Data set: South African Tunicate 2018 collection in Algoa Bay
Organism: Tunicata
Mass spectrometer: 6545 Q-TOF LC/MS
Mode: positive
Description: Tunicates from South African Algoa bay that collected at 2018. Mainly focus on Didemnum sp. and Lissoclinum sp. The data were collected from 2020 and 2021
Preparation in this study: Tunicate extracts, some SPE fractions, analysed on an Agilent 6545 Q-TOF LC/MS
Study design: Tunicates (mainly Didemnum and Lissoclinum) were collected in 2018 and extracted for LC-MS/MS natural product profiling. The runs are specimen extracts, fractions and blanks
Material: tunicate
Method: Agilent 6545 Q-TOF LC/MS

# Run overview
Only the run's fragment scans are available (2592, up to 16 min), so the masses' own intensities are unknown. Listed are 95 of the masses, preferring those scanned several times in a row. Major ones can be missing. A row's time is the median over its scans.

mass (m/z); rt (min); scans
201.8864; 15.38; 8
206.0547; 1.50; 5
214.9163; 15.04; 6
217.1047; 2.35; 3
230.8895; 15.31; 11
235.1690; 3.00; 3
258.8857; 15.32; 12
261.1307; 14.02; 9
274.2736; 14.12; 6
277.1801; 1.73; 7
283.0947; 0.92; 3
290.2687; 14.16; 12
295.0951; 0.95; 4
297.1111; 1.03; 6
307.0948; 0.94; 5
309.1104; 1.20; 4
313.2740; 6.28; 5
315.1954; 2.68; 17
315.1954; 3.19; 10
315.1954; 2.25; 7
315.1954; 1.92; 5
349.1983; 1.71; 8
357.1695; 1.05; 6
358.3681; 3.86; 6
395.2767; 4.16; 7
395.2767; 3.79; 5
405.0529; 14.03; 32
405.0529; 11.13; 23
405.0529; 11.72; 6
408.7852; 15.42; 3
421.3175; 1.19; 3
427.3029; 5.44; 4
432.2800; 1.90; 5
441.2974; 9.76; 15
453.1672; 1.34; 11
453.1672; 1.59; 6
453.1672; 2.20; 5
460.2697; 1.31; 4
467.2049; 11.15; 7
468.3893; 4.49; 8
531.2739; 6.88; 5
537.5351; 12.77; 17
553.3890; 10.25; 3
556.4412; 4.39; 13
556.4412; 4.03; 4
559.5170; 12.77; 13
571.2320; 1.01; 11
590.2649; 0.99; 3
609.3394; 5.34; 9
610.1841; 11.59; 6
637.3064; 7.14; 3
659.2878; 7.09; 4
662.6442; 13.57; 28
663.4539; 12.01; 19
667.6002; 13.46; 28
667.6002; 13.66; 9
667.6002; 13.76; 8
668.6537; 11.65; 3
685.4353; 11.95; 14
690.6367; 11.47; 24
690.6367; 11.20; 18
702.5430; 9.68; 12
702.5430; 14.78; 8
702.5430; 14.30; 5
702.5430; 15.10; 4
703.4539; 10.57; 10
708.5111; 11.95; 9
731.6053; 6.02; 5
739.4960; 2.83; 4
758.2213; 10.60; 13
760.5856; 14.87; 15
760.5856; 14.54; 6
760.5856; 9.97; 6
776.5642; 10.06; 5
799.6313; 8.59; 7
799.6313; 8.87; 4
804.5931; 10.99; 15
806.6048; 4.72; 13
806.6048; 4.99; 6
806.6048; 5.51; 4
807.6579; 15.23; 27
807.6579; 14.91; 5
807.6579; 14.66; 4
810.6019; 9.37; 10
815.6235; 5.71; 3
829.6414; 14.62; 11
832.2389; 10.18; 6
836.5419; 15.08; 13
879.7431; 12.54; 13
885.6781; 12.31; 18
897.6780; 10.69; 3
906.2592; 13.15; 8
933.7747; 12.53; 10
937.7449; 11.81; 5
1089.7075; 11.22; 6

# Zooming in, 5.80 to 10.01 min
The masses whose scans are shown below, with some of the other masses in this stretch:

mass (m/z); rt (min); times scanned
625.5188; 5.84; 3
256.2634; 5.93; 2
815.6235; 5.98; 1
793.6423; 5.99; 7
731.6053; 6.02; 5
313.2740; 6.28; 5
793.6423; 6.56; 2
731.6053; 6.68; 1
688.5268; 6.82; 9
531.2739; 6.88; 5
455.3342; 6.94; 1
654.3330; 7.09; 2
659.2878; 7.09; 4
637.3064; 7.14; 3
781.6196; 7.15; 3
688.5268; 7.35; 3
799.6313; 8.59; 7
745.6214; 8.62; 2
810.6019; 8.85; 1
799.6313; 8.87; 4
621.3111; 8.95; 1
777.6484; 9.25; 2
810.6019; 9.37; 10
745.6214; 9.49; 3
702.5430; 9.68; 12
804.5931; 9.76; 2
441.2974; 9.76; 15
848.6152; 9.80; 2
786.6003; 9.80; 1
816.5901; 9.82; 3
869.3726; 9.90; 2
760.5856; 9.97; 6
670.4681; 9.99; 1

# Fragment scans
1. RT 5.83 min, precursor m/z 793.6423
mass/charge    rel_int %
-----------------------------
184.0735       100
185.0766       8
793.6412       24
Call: Ion C43H90N2O8P+, likely [M+NH4]+ of C43H86NO8P; structure open. Class: Glycerophospholipids. This scan alone may not settle the call.
Fragment ions: 793.6412: C43H90N2O8P+ (precursor); 184.0735: C5H15NO4P+

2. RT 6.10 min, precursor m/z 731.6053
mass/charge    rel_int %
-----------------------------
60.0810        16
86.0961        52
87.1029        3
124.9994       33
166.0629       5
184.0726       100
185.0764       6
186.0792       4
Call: SM 36:1;O2, C41H83N2O6P, [M+H]+; sphingomyelin by its class-specific fragments. Sum composition; the individual chains are not resolved.
Fragment ions: 184.0726: C5H15NO4P+; 166.0629: C5H13NO3P+; 124.9994: C2H6O4P+; 86.0961: C5H12N+; 60.0810: C3H10N+

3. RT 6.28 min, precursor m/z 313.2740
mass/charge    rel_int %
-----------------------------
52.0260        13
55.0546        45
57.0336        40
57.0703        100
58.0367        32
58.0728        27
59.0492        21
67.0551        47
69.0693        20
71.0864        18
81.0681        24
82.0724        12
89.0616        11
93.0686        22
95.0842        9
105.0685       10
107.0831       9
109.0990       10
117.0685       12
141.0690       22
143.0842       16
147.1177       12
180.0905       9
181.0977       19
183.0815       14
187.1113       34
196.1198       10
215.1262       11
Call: Ion formula C19H37O3+; adduct and structure open.
Fragment ions: 147.1177: C11H15+; 71.0864: C5H11+; 69.0693: C5H9+; 67.0551: C5H7+; 59.0492: C3H7O+; 57.0703: C4H9+; 57.0336: C3H5O+; 55.0546: C4H7+

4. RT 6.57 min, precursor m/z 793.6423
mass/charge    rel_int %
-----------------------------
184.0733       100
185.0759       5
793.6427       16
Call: Ion C43H90N2O8P+, likely [M+NH4]+ of C43H86NO8P; structure open. Class: Glycerophospholipids.
Fragment ions: 793.6427: C43H90N2O8P+ (precursor); 184.0733: C5H15NO4P+

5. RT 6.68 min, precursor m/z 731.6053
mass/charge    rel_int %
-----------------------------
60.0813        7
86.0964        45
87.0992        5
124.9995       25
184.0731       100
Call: sphingomyelin; SM 36:1;O2; C41H83N2O6P; [M+H]+.
Fragment ions: 184.0731: C5H15NO4P+; 124.9995: C2H6O4P+; 86.0964: C5H12N+; 60.0813: C3H10N+

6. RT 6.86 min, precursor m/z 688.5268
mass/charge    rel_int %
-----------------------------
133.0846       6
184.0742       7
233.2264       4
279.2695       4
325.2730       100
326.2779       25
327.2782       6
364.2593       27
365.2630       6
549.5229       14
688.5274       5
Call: Ion formula C38H75NO7P+; adduct and structure open.
Fragment ions: 688.5274: C38H75NO7P+ (precursor); 549.5229: C36H69O3+; 364.2593: C18H39NO4P+; 325.2730: C20H37O3+; 184.0742: C5H15NO4P+

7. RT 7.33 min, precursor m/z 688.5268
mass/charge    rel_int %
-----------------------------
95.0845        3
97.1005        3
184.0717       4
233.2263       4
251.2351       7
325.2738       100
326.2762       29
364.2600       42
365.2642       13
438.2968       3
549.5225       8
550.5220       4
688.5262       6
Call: Ion formula C38H75NO7P+; adduct and structure open.
Fragment ions: 688.5262: C38H75NO7P+ (precursor); 549.5225: C36H69O3+; 364.2600: C18H39NO4P+; 325.2738: C20H37O3+

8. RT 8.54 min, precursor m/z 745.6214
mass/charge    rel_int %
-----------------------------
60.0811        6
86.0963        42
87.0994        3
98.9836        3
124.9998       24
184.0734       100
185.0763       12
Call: SM 37:1;O2, C42H85N2O6P, [M+H]+; sphingomyelin by its class-specific fragments.
Fragment ions: 184.0734: C5H15NO4P+; 124.9998: C2H6O4P+; 86.0963: C5H12N+; 60.0811: C3H10N+

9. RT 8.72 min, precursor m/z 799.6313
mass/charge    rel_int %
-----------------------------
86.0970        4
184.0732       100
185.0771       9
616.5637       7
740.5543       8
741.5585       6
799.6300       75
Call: Ion formula probably C45H88N2O7P+.
Fragment ions: 799.6300: C45H88N2O7P+ (precursor); 740.5543: C42H79NO7P+; 184.0732: C5H15NO4P+; 86.0970: C5H12N+

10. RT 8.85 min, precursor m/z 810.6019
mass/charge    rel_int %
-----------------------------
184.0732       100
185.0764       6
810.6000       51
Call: Level 3: PC 38:4 | C46H84NO8P | [M+H]+.
Fragment ions: 810.6000: C46H85NO8P+ (precursor); 184.0732: C5H15NO4P+

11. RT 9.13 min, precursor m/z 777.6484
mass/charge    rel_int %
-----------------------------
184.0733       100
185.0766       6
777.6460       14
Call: Likely the lipid PC O-35:1 (C43H86NO7P, [M+NH4]+).
Fragment ions: 777.6460: C43H90N2O7P+ (precursor); 184.0733: C5H15NO4P+

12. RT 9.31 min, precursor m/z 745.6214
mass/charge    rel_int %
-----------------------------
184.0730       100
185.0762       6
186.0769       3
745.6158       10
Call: Ion C42H86N2O6P+, likely [M+H]+ of C42H85N2O6P; structure open.
Fragment ions: 745.6158: C42H86N2O6P+ (precursor); 184.0730: C5H15NO4P+

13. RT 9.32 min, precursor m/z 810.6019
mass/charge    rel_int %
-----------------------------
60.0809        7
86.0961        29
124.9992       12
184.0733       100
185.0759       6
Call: Fragments are those of a phosphatidylcholine. Mass fits PC 38:4, C46H84NO8P, as [M+H]+.
Fragment ions: 184.0733: C5H15NO4P+; 124.9992: C2H6O4P+; 86.0961: C5H12N+; 60.0809: C3H10N+

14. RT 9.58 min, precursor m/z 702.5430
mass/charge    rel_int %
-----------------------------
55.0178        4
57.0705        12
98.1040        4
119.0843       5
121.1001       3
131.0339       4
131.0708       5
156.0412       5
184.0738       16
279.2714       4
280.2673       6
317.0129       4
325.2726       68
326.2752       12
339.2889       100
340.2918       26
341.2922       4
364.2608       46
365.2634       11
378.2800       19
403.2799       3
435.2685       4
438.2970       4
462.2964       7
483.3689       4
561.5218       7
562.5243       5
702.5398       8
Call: Ion formula C39H77NO7P+; adduct and structure open.
Fragment ions: 702.5398: C39H77NO7P+ (precursor); 561.5218: C37H69O3+; 462.2964: C23H45NO6P+; 378.2800: C26H36NO+; 364.2608: C18H39NO4P+; 339.2889: C21H39O3+; 325.2726: C20H37O3+; 184.0738: C5H15NO4P+; 156.0412: C3H11NO4P+; 131.0708: C6H11O3+; 131.0339: C5H7O4+; 57.0705: C4H9+; 55.0178: C3H3O+

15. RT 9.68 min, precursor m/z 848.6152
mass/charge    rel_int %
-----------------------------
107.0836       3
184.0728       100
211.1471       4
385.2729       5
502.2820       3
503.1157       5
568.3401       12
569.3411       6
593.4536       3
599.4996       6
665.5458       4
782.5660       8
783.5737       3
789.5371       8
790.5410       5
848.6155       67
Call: Ion C49H87NO8P+, likely [M+H]+ of C49H86NO8P; structure open.
Fragment ions: 848.6155: C49H87NO8P+ (precursor); 790.5410: C45H77NO8P+; 782.5660: C44H81NO8P+; 599.4996: C39H67O4+; 568.3401: C30H51NO7P+; 211.1471: C16H19+; 184.0728: C5H15NO4P+

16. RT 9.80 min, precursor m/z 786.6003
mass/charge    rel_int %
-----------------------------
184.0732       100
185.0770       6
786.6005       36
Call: Lipid: PC 36:2 (C44H84NO8P, [M+H]+).
Fragment ions: 786.6005: C44H85NO8P+ (precursor); 184.0732: C5H15NO4P+

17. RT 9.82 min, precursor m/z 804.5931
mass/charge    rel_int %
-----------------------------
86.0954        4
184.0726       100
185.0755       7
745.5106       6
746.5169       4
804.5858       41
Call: Ion formula probably C45H84NNaO7P+. Class: Glycerophospholipids.
Fragment ions: 804.5858: C45H84NNaO7P+ (precursor); 745.5106: C42H75NaO7P+

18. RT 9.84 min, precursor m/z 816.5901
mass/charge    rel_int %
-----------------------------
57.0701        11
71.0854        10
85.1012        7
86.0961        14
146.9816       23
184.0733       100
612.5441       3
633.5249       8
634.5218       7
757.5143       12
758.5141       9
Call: Precursor loses C3H9N to 757.5143. Fragments with one fitting formula: 86.0961 C5H12N+, 85.1012 C6H13+, 71.0854 C5H11+, 57.0701 C4H9+.

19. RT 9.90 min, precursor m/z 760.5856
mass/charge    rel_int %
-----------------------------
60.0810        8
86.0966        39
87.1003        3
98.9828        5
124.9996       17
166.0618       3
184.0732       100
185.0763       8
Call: Lipid: PC 34:1 (C42H82NO8P, [M+H]+).
Fragment ions: 184.0732: C5H15NO4P+; 124.9996: C2H6O4P+; 86.0966: C5H12N+; 60.0810: C3H10N+

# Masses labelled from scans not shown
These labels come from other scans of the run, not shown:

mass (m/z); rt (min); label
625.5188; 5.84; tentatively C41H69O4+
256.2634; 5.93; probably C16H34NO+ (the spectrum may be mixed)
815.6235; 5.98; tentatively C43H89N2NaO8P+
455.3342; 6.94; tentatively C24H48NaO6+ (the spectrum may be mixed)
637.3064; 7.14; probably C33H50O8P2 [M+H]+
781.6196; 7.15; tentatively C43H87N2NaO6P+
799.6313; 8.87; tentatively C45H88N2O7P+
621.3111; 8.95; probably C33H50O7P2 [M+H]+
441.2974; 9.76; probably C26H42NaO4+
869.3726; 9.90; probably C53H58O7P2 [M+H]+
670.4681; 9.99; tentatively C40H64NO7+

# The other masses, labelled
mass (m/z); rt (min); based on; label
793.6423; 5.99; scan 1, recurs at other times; probably C43H86NO8P [M+NH4]+ (perhaps background, or a peak's tail)
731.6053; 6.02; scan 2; SM 36:1;O2, C41H83N2O6P [M+H]+
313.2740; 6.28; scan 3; C19H37O3+
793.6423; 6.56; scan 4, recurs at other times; probably C43H86NO8P [M+NH4]+ (perhaps background, or a peak's tail)
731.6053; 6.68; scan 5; SM 36:1;O2, C41H83N2O6P [M+H]+
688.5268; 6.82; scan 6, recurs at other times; C38H75NO7P+ (perhaps background, or a peak's tail)
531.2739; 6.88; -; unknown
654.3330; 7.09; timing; probably [M+NH4]+ of the molecule that gives 637.3064 (C33H50O8P2)
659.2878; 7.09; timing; probably [M+Na]+ of the molecule that gives 637.3064 (C33H50O8P2)
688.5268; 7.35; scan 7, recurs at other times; C38H75NO7P+ (perhaps background, or a peak's tail)
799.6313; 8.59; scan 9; tentatively C45H88N2O7P+
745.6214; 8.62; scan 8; SM 37:1;O2, C42H85N2O6P [M+H]+
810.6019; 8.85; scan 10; PC 38:4, C46H84NO8P [M+H]+
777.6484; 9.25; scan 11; likely PC O-35:1, C43H86NO7P [M+NH4]+
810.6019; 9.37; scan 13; PC 38:4, C46H84NO8P [M+H]+
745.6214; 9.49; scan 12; probably C42H85N2O6P [M+H]+
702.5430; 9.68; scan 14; C39H77NO7P+
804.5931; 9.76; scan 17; tentatively C45H84NNaO7P+
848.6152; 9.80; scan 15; probably C49H86NO8P [M+H]+
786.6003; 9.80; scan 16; PC 36:2, C44H84NO8P [M+H]+
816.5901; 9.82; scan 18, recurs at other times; unknown (perhaps background, or a peak's tail)
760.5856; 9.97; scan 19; PC 34:1, C42H82NO8P [M+H]+

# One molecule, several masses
- At 7.14 min, 3 masses probably come from one molecule, C33H50O8P2: 637.3064 [M+H]+, 659.2878 [M+Na]+ and 654.3330 [M+NH4]+.